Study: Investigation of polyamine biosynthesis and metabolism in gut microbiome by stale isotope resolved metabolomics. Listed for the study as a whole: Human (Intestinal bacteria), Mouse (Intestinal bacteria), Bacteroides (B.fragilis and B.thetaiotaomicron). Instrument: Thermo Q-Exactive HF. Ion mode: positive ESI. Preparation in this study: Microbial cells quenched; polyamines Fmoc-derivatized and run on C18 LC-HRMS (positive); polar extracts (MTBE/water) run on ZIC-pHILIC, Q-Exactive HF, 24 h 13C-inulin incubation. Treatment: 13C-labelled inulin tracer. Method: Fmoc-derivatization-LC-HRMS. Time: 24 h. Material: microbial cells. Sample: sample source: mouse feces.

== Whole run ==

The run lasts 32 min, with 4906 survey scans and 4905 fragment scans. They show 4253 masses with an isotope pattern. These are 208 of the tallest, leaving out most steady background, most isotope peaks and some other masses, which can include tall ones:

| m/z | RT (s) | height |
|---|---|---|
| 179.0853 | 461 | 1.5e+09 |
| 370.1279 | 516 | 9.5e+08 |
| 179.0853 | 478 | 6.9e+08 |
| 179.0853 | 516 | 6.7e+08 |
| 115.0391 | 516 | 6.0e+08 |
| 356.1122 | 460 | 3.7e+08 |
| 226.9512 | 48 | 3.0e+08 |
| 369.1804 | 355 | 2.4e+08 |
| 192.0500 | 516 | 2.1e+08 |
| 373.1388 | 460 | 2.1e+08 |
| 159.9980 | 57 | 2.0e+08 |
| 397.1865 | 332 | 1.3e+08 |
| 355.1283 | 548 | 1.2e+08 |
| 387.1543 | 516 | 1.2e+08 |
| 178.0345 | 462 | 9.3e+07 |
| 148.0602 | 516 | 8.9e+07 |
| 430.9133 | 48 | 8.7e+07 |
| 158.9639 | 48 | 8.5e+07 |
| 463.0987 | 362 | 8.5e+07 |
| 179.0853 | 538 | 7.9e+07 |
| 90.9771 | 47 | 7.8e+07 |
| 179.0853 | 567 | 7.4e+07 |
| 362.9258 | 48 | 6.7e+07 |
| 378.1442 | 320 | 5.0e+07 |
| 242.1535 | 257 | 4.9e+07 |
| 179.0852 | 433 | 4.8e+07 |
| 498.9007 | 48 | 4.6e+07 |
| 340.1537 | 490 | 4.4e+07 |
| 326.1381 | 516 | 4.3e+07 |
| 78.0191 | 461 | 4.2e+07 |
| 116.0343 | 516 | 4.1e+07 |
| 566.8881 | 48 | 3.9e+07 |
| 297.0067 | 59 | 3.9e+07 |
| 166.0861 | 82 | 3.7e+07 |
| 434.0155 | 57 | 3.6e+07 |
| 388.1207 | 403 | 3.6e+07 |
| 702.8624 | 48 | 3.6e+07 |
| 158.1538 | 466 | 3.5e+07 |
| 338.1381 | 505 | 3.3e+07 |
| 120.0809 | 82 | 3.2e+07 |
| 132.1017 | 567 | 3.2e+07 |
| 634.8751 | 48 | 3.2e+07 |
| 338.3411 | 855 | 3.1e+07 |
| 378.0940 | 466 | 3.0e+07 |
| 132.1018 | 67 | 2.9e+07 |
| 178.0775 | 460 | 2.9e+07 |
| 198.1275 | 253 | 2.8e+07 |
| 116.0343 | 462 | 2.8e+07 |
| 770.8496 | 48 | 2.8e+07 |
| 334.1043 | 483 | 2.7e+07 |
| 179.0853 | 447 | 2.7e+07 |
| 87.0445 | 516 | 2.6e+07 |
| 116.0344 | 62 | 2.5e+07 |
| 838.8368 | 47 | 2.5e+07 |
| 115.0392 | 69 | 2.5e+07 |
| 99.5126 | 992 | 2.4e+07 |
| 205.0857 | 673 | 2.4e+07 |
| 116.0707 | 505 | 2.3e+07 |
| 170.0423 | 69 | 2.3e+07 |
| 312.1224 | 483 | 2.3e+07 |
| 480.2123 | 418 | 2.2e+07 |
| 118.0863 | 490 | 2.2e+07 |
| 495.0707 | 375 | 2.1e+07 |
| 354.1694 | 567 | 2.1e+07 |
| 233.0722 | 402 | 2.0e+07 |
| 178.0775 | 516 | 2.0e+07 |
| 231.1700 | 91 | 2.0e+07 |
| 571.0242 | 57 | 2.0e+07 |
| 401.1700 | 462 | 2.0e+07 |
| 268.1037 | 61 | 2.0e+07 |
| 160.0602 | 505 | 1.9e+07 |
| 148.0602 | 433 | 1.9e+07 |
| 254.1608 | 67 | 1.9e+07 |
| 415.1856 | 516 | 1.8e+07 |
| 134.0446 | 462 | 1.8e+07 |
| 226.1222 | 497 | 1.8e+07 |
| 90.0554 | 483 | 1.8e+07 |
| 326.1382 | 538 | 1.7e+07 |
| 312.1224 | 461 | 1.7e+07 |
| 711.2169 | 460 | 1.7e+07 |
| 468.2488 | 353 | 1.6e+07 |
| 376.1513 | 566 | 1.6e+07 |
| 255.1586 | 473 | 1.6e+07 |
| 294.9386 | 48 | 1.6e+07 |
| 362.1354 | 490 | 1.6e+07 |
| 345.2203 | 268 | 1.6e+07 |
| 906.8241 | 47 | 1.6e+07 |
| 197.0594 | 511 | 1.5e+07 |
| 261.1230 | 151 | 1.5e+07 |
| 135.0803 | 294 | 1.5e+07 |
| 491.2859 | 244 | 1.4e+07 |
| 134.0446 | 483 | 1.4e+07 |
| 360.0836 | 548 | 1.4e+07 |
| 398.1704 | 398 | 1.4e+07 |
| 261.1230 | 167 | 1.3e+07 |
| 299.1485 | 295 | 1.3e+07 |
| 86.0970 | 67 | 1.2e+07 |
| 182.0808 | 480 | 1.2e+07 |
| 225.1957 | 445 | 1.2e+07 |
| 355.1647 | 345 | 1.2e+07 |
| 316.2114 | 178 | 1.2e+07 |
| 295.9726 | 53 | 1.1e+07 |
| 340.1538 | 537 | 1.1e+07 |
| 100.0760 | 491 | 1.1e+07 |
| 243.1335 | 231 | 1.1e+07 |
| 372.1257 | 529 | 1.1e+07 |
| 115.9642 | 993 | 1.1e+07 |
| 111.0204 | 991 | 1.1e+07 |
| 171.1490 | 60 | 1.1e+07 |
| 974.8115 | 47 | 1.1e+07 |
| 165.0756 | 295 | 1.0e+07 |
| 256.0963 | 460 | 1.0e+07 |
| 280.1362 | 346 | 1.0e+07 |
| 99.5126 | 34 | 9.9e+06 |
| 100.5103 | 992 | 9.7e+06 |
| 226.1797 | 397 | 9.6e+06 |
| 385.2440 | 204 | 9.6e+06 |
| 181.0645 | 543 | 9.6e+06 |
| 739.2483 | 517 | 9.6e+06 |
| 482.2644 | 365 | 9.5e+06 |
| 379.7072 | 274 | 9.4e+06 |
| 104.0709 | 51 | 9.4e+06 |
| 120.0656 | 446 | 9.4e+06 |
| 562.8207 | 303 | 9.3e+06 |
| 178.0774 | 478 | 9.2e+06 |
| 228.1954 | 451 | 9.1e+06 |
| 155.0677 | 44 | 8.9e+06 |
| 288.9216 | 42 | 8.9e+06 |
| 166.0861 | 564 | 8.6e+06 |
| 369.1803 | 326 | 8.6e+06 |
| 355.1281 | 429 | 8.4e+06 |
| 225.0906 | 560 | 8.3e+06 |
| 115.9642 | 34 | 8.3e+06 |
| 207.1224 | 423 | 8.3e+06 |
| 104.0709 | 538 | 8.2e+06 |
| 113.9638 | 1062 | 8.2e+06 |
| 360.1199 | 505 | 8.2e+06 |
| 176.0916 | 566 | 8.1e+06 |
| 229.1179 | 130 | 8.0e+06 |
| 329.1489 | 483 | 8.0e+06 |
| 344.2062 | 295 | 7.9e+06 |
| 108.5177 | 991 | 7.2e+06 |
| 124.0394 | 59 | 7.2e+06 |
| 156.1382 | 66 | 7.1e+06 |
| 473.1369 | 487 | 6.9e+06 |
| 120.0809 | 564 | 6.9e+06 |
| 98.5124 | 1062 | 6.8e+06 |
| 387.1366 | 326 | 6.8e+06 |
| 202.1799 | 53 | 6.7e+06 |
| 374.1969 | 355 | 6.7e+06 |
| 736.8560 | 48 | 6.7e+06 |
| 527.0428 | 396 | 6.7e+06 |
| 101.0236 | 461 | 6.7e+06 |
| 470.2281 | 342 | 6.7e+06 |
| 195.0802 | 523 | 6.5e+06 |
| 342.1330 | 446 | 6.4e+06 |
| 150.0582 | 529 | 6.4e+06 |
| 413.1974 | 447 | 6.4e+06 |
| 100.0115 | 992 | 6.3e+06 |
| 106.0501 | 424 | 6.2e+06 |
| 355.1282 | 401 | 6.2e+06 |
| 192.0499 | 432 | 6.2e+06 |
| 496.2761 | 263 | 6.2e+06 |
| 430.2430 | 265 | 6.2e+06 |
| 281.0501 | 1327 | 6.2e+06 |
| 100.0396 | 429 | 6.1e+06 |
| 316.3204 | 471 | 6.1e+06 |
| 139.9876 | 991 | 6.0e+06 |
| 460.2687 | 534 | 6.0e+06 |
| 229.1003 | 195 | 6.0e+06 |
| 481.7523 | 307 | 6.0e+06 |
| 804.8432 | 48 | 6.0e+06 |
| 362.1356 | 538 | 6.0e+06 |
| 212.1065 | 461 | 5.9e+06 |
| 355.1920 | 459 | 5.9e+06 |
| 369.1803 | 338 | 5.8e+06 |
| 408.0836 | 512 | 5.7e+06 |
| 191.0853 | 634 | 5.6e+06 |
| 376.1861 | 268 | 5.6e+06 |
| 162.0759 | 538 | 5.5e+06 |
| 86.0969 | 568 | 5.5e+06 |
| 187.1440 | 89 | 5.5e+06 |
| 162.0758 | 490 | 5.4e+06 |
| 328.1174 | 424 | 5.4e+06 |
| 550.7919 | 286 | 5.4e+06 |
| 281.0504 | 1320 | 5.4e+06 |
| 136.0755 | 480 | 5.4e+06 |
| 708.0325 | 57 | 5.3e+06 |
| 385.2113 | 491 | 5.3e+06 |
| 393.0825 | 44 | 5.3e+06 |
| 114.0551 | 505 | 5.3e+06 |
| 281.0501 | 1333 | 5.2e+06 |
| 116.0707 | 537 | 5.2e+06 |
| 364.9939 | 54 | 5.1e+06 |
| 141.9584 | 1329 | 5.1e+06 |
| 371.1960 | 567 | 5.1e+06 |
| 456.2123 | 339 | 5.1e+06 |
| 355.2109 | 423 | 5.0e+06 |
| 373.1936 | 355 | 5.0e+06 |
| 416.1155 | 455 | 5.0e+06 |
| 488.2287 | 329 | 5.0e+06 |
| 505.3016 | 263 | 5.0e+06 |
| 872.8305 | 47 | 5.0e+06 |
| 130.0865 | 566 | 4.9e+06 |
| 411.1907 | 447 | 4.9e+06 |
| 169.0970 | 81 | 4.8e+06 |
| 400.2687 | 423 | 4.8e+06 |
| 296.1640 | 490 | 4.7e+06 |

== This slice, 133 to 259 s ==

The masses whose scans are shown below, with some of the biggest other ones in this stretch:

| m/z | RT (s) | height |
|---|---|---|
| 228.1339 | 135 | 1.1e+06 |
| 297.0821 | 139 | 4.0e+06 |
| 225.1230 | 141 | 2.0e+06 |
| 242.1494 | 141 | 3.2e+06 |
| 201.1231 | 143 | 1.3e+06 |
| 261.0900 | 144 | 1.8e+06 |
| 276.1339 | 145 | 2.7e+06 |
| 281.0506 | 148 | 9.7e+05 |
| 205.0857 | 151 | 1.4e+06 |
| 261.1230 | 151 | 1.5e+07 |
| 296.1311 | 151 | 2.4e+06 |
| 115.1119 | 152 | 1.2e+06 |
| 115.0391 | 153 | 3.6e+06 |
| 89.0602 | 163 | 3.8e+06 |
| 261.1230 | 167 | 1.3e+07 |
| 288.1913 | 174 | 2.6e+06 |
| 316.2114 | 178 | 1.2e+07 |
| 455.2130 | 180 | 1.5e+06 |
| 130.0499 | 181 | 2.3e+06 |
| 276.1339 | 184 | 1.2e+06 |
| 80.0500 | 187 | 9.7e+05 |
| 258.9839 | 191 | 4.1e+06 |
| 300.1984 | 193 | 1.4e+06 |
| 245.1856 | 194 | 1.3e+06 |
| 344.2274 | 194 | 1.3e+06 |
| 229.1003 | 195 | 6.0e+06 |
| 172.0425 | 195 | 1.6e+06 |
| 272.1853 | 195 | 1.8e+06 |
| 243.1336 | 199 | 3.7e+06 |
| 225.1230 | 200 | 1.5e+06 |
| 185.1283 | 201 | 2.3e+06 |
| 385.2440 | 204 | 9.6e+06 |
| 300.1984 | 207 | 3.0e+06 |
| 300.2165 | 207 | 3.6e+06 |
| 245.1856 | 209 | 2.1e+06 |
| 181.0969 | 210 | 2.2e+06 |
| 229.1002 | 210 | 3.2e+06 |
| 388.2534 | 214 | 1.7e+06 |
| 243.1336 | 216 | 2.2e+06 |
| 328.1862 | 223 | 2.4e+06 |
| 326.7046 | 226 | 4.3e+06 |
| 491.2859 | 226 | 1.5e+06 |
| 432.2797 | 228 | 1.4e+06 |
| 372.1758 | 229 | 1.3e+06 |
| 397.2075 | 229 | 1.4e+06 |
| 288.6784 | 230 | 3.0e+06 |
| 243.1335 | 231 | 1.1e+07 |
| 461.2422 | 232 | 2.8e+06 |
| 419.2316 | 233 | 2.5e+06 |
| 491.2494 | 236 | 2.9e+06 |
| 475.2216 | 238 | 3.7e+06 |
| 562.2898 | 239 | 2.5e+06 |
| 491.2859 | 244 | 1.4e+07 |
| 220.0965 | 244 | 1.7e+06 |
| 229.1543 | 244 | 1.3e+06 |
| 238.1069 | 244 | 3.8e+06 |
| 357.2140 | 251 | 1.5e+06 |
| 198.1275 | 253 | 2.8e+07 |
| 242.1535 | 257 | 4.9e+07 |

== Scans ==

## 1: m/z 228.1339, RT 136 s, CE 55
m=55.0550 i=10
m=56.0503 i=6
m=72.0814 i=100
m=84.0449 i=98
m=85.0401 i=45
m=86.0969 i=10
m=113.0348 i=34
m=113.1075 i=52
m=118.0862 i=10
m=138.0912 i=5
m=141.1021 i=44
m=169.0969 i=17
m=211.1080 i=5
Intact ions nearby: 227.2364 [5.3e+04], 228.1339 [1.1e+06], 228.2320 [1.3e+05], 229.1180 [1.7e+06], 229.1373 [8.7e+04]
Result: The ion is C10H18N3O3+.
Peaks: 55.0550 = C4H7+ (C6H11N3O3 lost) | 56.0503 = C3H6N+ (C7H12N2O3 lost) | 72.0814 = C4H10N+ (C6H8N2O3 lost) | 84.0449 = C4H6NO+ (C6H12N2O2 lost) | 85.0401 = C3H5N2O+ (C7H13NO2 lost) | 86.0969 = C5H12N+ (C5H6N2O3 lost) | 113.0348 = C4H5N2O2+ (C6H13NO lost) | 113.1075 = C6H13N2+ (C4H5NO3 lost) | 118.0862 = C5H12NO2+ (C5H6N2O lost) | 138.0912 = C8H12NO+ (C2H6N2O2 lost) | 141.1021 = C7H13N2O+ (C3H5NO2 lost) | 169.0969 = C8H13N2O2+ (C2H5NO lost) | 211.1080 = C10H15N2O3+ (NH3 lost)

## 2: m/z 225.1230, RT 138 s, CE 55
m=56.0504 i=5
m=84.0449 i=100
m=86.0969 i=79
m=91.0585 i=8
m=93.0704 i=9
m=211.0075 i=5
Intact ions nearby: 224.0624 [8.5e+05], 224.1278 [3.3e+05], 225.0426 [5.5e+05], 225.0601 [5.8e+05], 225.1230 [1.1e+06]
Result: The ion is C11H17N2O3+.
Peaks: 56.0504 = C3H6N+ (C8H11NO3 lost) | 84.0449 = C4H6NO+ (C7H11NO2 lost) | 86.0969 = C5H12N+ (C6H5NO3 lost) | 93.0704 = C7H9+ (C4H8N2O3 lost)
Possible structures (probability): Pyroglutamylleucine, CC(C)CC(NC(=O)C1CCC(=O)N1)C(=O)O as [M+H-H2O]+: 14% | CC(C)CC1NC(=O)C(CCC(=O)O)NC1=O as [M+H-H2O]+: 13% | CC(C)CC1NC(=O)C2CC(=O)CN2C1=O as [M+H]+ (in silico): 3% | none of these: 70%

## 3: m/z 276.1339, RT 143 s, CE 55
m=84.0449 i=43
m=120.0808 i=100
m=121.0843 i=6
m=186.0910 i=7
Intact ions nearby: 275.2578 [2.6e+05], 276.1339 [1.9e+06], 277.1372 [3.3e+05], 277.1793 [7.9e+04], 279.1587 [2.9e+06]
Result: Likely formula C14H17N3O3 ([M+H]+, ion C14H18N3O3+). Likely class: Carboxylic acids and derivatives.
Peaks: 84.0449 = C4H6NO+ (C10H12N2O2 lost) | 120.0808 = C8H10N+ (C6H8N2O3 lost) | 186.0910 = C12H12NO+ (C2H6N2O2 lost)
Possible structures for C14H17N3O3 [M+H]+ (probability): Cyclo(S-Phe-S-Gln), NC(=O)CCC1NC(=O)C(Cc2ccccc2)NC1=O: 54% | none of these: 46%

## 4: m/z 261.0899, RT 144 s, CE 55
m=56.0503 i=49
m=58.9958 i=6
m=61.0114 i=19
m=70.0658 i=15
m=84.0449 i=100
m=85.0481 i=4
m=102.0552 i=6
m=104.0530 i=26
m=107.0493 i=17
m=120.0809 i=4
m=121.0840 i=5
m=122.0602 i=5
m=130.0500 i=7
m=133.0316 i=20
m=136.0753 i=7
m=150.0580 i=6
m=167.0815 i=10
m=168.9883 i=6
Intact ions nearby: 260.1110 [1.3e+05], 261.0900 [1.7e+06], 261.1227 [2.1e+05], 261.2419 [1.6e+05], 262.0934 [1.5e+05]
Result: [M+H]+ of C10H16N2O4S; a weak lead is PyroGlu-Met, CSCCC(NC(=O)C1CCC(=O)N1)C(=O)O or something close to it.
Peaks: 56.0503 = C3H6N+ | 58.9958 = C2H3S+ | 61.0114 = C2H5S+ | 70.0658 = C4H8N+ (C6H9NO4S lost) | 84.0449 = C4H6NO+ (C6H11NO3S lost) | 102.0552 = C4H8NO2+ (C6H9NO2S lost) | 104.0530 = C4H10NS+ (C6H7NO4 lost) | 107.0493 = C7H7O+ (C3H10N2O3S lost) | 120.0809 = C8H10N+ (C2H7NO4S lost) | 122.0602 = C7H8NO+ (C3H9NO3S lost) | 130.0500 = C5H8NO3+ (C5H9NOS lost) | 133.0316 = C5H9O2S+ (C5H8N2O2 lost) | 136.0753 = C8H10NO+ (C2H7NO3S lost) | 150.0580 = C5H12NO2S+ (C5H5NO2 lost) | 167.0815 = C8H11N2O2+ (C2H6O2S lost)
Possible structures for C10H16N2O4S [M+H]+ (probability): PyroGlu-Met, CSCCC(NC(=O)C1CCC(=O)N1)C(=O)O: 33% | none of these: 67%

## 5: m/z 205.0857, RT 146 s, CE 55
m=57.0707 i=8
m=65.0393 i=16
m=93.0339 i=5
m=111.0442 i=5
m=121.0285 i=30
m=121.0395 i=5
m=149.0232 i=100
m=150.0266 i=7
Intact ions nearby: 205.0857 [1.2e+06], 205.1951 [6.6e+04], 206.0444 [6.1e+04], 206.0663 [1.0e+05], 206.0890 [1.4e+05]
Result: Likely Monobutyl phthalate, CCCCOC(=O)c1ccccc1C(=O)O or a close isomer (C12H14O4, [M+H-H2O]+). Likely class: Benzene and substituted derivatives.
Peaks: 57.0707 = C4H9+ (C8H4O3 lost) | 65.0393 = C5H5+ (C7H8O3 lost) | 93.0339 = C6H5O+ (C6H8O2 lost) | 111.0442 = C6H7O2+ (C6H6O lost) | 121.0285 = C7H5O2+ (C5H8O lost) | 149.0232 = C8H5O3+ (C4H8 lost)
Possible structures for C12H14O4 [M+H-H2O]+ (probability): Monobutyl phthalate, CCCCOC(=O)c1ccccc1C(=O)O: 35% | none of these: 65%

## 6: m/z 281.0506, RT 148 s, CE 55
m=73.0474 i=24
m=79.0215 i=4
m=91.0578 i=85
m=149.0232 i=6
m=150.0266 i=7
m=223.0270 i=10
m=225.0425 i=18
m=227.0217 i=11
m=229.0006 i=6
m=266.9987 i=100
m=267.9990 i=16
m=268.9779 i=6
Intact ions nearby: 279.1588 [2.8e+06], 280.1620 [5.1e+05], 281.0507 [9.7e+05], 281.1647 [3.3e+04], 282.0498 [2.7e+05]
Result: Reads as siloxane background ion.

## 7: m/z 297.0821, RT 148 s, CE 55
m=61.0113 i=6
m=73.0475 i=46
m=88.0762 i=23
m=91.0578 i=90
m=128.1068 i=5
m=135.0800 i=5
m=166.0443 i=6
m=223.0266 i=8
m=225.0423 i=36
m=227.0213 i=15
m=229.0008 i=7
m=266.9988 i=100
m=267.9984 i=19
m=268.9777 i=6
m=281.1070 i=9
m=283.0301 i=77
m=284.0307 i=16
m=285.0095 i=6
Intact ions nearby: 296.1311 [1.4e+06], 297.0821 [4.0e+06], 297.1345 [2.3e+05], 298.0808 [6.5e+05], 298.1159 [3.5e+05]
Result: Reads as siloxane background ion.

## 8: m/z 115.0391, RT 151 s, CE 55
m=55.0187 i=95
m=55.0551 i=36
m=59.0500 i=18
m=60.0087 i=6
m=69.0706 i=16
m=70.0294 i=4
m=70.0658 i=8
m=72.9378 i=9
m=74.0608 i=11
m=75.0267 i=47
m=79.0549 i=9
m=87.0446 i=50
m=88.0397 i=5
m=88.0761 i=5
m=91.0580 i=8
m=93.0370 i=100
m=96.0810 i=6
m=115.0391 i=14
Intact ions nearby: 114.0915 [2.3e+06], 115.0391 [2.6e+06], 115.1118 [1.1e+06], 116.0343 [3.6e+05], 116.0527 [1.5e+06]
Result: Mass differences fit CO to 87.0446, C2H4O2 to 55.0187. Small ions: 87.0446 C4H7O2+. No formula scored well. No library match.

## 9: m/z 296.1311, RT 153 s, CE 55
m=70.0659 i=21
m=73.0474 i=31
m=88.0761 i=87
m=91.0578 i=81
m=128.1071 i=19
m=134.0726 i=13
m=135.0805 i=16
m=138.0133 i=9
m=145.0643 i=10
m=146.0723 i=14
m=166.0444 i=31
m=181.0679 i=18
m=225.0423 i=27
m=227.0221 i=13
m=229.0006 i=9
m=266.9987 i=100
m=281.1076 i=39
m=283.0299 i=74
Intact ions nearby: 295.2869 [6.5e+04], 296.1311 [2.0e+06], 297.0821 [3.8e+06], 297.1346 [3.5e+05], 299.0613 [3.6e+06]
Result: Best ion formula, uncertain: C15H22NO3S+.
Peaks: 70.0659 = C4H8N+ | 88.0761 = C4H10NO+ | 91.0578 = C4H11S+ | 128.1071 = C7H14NO+ (C8H8O2S lost) | 134.0726 = C9H10O+• | 135.0805 = C9H11O+ (C6H11NO2S lost) | 145.0643 = C10H9O+ (C5H13NO2S lost) | 146.0723 = C10H10O+• | 166.0444 = C9H10OS+• | 181.0679 = C10H13OS+ (C5H9NO2 lost) | 281.1076 = C14H19NO3S+•
Possible structures for C15H21NO3S [M+H]+ (probability): CS(=O)c1ccc(C(=O)C(C)(C)N2CCOCC2)cc1 (in silico): 13% | CSc1ccc(C(=O)C(C)(C)N2CCOCC2)cc1O (in silico): 3% | none of these: 84%

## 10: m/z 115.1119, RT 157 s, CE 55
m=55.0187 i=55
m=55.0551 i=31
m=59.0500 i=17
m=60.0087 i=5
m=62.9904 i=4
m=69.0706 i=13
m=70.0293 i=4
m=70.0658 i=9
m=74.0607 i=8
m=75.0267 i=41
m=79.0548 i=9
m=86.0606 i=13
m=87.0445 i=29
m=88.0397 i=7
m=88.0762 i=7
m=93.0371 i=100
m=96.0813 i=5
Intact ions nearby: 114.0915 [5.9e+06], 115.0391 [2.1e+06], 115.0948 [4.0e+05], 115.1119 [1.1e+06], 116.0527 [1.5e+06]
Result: Likely formula C7H14O ([M+H]+, ion C7H15O+). The spectrum may be mixed.

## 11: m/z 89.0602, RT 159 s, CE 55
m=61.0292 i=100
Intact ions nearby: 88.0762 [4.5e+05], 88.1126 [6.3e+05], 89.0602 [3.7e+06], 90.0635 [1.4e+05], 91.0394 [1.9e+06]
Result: Likely formula C4H8O2 ([M+H]+, ion C4H9O2+).
Peaks: 61.0292 = C2H5O2+ (C2H4 lost)
Possible structures for C4H8O2 [M+H]+ (probability): Ethyl acetate, CCOC(C)=O: 41% | 2-methoxy-3-methyloxirane, COC1OC1C: 5% | 2-methyloxetan-2-ol, CC1(O)CCO1: 4% | none of these: 50%

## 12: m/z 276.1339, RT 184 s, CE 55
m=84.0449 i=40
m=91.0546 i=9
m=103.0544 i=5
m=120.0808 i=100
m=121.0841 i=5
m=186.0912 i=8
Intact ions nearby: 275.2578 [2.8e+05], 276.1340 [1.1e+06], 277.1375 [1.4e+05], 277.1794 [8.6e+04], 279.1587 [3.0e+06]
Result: Likely formula C14H17N3O3 ([M+H]+, ion C14H18N3O3+). Likely class: Carboxylic acids and derivatives.
Peaks: 84.0449 = C4H6NO+ (C10H12N2O2 lost) | 91.0546 = C7H7+ (C7H11N3O3 lost) | 103.0544 = C8H7+ (C6H11N3O3 lost) | 120.0808 = C8H10N+ (C6H8N2O3 lost) | 186.0912 = C12H12NO+ (C2H6N2O2 lost)
Possible structures for C14H17N3O3 [M+H]+ (probability): Cyclo(S-Phe-S-Gln), NC(=O)CCC1NC(=O)C(Cc2ccccc2)NC1=O: 38% | none of these: 62%

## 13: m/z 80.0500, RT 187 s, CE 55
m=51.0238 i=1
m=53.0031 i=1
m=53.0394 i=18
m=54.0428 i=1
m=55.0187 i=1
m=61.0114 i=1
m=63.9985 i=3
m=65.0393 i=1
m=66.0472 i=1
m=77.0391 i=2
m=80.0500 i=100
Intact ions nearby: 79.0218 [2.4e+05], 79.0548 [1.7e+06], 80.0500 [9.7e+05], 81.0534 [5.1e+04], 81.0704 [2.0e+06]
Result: Mass differences fit HCN to 53.0394. No formula scored well. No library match.

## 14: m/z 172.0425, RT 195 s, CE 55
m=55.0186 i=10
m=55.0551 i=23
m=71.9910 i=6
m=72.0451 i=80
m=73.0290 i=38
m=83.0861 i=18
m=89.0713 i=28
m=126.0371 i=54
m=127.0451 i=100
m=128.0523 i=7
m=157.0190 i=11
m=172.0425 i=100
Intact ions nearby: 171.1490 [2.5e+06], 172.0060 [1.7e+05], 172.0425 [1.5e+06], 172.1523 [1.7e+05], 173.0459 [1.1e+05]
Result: Likely formula C7H9NO2S ([M+H]+, ion C7H10NO2S+). Likely class: Azoles.
Peaks: 55.0186 = C3H3O+ (C4H7NOS lost) | 55.0551 = C4H7+ (C3H3NO2S lost) | 71.9910 = C2H2NS+ (C5H8O2 lost) | 72.0451 = C3H6NO+ (C4H4OS lost) | 73.0290 = C3H5O2+ (C4H5NS lost) | 126.0371 = C6H8NS+ (CH2O2 lost) | 128.0523 = C6H10NS+ (CO2 lost) | 157.0190 = C6H7NO2S+• | 172.0425 = precursor

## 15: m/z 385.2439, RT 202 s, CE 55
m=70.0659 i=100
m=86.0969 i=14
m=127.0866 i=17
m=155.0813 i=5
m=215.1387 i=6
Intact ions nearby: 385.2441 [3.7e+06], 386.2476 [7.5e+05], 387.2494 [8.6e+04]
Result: Likely formula C18H32N4O5 ([M+H]+, ion C18H33N4O5+). Likely class: Polypeptides.
Peaks: 70.0659 = C4H8N+ | 86.0969 = C5H12N+ | 127.0866 = C6H11N2O+ | 155.0813 = C7H11N2O2+ | 215.1387 = C10H19N2O3+ (C8H14N2O2 lost)
Possible structures for C18H32N4O5 [M+H]+ (probability): CCC(C)C(N)C(=O)NCC(=O)N1CCCC1C(=O)NC(C(=O)O)C(C)C (in silico): 12% | none of these: 88%

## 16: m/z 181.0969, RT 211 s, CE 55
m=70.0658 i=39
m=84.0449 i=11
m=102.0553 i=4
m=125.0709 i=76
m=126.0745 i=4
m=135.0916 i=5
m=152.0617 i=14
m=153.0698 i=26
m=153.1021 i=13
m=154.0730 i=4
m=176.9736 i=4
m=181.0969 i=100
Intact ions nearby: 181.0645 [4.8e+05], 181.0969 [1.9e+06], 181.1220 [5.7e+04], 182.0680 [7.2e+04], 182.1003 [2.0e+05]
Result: The ion is C9H13N2O2+. May be an in-source fragment.
Peaks: 70.0658 = C4H8N+ (C5H5NO2 lost) | 84.0449 = C4H6NO+ (C5H7NO lost) | 102.0553 = C4H8NO2+ (C5H5N lost) | 125.0709 = C6H9N2O+ (C3H4O lost) | 135.0916 = C8H11N2+ (CH2O2 lost) | 153.1021 = C8H13N2O+ (CO lost) | 181.0969 = precursor

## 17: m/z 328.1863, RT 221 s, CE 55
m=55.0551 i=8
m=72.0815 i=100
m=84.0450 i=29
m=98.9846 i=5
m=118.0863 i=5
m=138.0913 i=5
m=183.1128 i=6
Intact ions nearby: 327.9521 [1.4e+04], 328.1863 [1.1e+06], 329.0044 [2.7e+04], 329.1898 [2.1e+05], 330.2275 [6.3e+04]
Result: Likely formula C15H25N3O5 ([M+H]+, ion C15H26N3O5+).
Peaks: 55.0551 = C4H7+ | 72.0815 = C4H10N+ | 84.0450 = C4H6NO+ | 118.0863 = C5H12NO2+ | 138.0913 = C8H12NO+ (C7H14N2O4 lost) | 183.1128 = C9H15N2O2+ (C6H11NO3 lost)
Possible structures (probability): CC(C)C(NC(=O)C(NC(=O)C1CCC(=O)N1)C(C)C)C(=O)O as [M+H]+ (in silico): 19% | Glu-Val-Val, CC(C)C(NC(=O)C(NC(=O)C(N)CCC(=O)O)C(C)C)C(=O)O as [M+H-H2O]+: 11% | none of these: 70%

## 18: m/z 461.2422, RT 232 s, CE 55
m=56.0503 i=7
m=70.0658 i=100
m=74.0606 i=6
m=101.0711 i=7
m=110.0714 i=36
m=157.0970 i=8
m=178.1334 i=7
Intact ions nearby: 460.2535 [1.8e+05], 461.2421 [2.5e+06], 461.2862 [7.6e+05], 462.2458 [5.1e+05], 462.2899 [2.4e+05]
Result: The ion is C20H37N4O6S+. Likely class: Carboxylic acids and derivatives.
Peaks: 56.0503 = C3H6N+ | 70.0658 = C4H8N+ | 74.0606 = C3H8NO+ | 101.0711 = C4H9N2O+ | 110.0714 = C5H8N3+ | 157.0970 = C7H13N2O2+ | 178.1334 = C10H16N3+

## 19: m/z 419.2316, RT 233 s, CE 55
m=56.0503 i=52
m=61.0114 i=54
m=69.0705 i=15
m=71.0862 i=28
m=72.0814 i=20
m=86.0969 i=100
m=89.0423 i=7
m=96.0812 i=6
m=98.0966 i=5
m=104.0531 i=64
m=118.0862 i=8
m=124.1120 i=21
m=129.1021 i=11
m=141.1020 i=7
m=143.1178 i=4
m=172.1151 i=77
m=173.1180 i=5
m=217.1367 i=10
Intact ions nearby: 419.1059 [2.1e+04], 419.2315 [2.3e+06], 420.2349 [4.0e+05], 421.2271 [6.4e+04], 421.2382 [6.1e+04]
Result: Likely formula C18H34N4O5S ([M+H]+, ion C18H35N4O5S+). Likely class: Polypeptides.
Peaks: 56.0503 = C3H6N+ | 61.0114 = C2H5S+ | 69.0705 = C5H9+ | 71.0862 = C5H11+ | 72.0814 = C4H10N+ | 86.0969 = C5H12N+ | 89.0423 = C4H9S+ | 96.0812 = C6H10N+ | 98.0966 = C6H12N+ | 104.0531 = C4H10NS+ | 118.0862 = C5H12NO2+ | 124.1120 = C8H14N+ | 129.1021 = C6H13N2O+ | 141.1020 = C7H13N2O+ | 143.1178 = C7H15N2O+ | 172.1151 = C9H18NS+ | 217.1367 = C10H21N2OS+

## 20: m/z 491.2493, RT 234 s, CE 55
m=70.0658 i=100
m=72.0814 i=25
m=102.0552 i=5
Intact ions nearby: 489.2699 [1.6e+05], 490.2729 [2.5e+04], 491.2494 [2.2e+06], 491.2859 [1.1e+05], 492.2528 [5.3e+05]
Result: The ion is C24H35N4O7+. Likely class: Carboxylic acids and derivatives.
Peaks: 70.0658 = C4H8N+ | 72.0814 = C4H10N+ | 102.0552 = C4H8NO2+

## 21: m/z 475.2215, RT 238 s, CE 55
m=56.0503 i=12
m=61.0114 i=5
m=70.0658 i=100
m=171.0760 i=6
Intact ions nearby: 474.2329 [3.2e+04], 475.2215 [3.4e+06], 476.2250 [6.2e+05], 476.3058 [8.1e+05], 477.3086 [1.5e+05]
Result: The ion is C20H35N4O7S+.
Peaks: 56.0503 = C3H6N+ | 61.0114 = C2H5S+ | 70.0658 = C4H8N+ | 171.0760 = C7H11N2O3+

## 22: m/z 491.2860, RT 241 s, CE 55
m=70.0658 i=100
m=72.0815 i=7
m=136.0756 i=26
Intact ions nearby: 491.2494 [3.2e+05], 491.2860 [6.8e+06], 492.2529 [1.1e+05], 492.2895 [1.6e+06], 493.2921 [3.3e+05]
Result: The ion is C25H39N4O6+.
Peaks: 70.0658 = C4H8N+ | 72.0815 = C4H10N+ | 136.0756 = C8H10NO+

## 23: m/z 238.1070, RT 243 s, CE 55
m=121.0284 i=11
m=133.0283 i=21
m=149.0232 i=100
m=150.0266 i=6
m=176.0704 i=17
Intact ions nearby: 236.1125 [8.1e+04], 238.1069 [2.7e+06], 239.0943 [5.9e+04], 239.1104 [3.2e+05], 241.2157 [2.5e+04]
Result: Likely formula C12H15NO4 ([M+H]+, ion C12H16NO4+). Likely class: Benzene and substituted derivatives.
Peaks: 121.0284 = C7H5O2+ (C5H11NO2 lost) | 133.0283 = C8H5O2+ (C4H11NO2 lost) | 149.0232 = C8H5O3+ (C4H11NO lost) | 176.0704 = C10H10NO2+ (C2H6O2 lost)
Possible structures for C12H15NO4 [M+H]+ (probability): CN(C)C(=O)c1ccccc1C(=O)OCCO (in silico): 20% | none of these: 80%

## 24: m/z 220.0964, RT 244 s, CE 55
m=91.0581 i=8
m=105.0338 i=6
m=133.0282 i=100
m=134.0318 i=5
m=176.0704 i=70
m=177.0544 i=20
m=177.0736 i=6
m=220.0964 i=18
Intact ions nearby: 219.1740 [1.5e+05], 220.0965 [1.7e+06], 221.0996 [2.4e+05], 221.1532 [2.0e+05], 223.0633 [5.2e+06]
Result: The ion is C12H14NO3+. Likely class: Benzene and substituted derivatives.
Peaks: 105.0338 = C7H5O+ (C5H9NO2 lost) | 133.0282 = C8H5O2+ (C4H9NO lost) | 176.0704 = C10H10NO2+ (C2H4O lost) | 177.0544 = C10H9O3+ (C2H5N lost) | 220.0964 = precursor

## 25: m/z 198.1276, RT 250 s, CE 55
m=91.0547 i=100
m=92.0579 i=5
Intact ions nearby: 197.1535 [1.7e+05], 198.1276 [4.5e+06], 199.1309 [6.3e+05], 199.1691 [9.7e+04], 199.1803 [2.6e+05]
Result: The ion is C14H16N+. Likely class: Benzene and substituted derivatives.
Peaks: 91.0547 = C7H7+ (C7H9N lost)

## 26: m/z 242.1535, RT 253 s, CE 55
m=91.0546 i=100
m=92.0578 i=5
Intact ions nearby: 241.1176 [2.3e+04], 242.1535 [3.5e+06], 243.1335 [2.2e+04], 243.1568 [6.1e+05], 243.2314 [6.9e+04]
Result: The ion is C16H20NO+.
Peaks: 91.0546 = C7H7+ (C9H13NO lost)

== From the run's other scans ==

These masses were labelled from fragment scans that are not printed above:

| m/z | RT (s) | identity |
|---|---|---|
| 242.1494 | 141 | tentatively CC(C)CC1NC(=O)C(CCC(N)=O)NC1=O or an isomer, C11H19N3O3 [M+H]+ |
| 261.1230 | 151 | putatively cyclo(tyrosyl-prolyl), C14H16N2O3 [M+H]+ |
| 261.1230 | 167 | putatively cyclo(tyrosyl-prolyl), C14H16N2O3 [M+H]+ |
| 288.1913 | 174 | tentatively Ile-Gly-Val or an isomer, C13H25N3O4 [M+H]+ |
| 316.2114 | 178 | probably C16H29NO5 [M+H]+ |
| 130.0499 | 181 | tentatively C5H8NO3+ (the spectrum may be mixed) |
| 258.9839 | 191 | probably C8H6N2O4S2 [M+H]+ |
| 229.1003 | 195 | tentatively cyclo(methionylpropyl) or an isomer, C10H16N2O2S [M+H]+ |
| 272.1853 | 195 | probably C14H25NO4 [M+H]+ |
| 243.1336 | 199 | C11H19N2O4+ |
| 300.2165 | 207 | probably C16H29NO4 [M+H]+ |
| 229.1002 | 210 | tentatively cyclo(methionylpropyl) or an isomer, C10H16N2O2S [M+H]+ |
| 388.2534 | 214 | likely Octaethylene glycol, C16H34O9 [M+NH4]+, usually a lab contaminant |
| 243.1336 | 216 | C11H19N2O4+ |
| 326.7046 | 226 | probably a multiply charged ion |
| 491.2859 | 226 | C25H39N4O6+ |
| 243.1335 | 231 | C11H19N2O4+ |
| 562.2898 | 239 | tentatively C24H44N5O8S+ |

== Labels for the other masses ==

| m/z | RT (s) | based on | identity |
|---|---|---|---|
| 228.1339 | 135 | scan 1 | C10H18N3O3+ |
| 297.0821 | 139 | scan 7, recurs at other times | probably a siloxane background ion (perhaps background, or a peak's tail) |
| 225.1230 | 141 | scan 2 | C11H17N2O3+ |
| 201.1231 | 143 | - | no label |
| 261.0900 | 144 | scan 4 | tentatively PyroGlu-Met or an isomer, C10H16N2O4S [M+H]+ |
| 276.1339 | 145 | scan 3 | probably C14H17N3O3 [M+H]+ |
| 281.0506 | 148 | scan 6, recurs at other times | probably a siloxane background ion (perhaps background, or a peak's tail) |
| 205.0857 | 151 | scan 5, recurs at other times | likely Monobutyl phthalate or an isomer, C12H14O4 [M+H-H2O]+, usually a lab contaminant (perhaps background, or a peak's tail) |
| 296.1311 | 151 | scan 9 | tentatively C15H22NO3S+ |
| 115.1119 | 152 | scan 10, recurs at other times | probably C7H14O [M+H]+ (the spectrum may be mixed) (perhaps background, or a peak's tail) |
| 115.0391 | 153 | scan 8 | no label |
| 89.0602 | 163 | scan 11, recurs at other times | probably C4H8O2 [M+H]+ (perhaps background, or a peak's tail) |
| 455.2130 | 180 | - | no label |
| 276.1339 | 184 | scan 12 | probably C14H17N3O3 [M+H]+ |
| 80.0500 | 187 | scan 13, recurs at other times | no label (perhaps background, or a peak's tail) |
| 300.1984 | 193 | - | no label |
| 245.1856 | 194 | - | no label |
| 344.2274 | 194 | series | likely a PEG-type polymer or detergent, one of a series with steps of C2H4O |
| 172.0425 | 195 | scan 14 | probably C7H9NO2S [M+H]+ |
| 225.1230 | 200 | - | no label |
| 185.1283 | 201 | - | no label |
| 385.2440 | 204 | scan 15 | probably C18H32N4O5 [M+H]+ |
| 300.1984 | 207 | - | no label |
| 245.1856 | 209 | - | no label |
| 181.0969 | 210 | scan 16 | C9H13N2O2+ |
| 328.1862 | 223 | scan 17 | probably C15H25N3O5 [M+H]+ |
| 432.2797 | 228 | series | likely a PEG-type polymer or detergent, one of a series with steps of C2H4O |
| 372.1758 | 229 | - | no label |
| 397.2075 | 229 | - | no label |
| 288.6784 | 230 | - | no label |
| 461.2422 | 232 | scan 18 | C20H37N4O6S+ |
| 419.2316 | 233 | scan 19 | probably C18H34N4O5S [M+H]+ |
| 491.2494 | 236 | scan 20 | C24H35N4O7+ |
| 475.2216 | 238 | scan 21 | C20H35N4O7S+ |
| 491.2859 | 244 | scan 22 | C25H39N4O6+ |
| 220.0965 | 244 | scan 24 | C12H14NO3+ |
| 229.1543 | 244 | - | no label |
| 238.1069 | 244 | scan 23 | probably C12H15NO4 [M+H]+ |
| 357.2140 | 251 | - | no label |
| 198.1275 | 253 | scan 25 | C14H16N+ |
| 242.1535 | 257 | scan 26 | C16H20NO+ |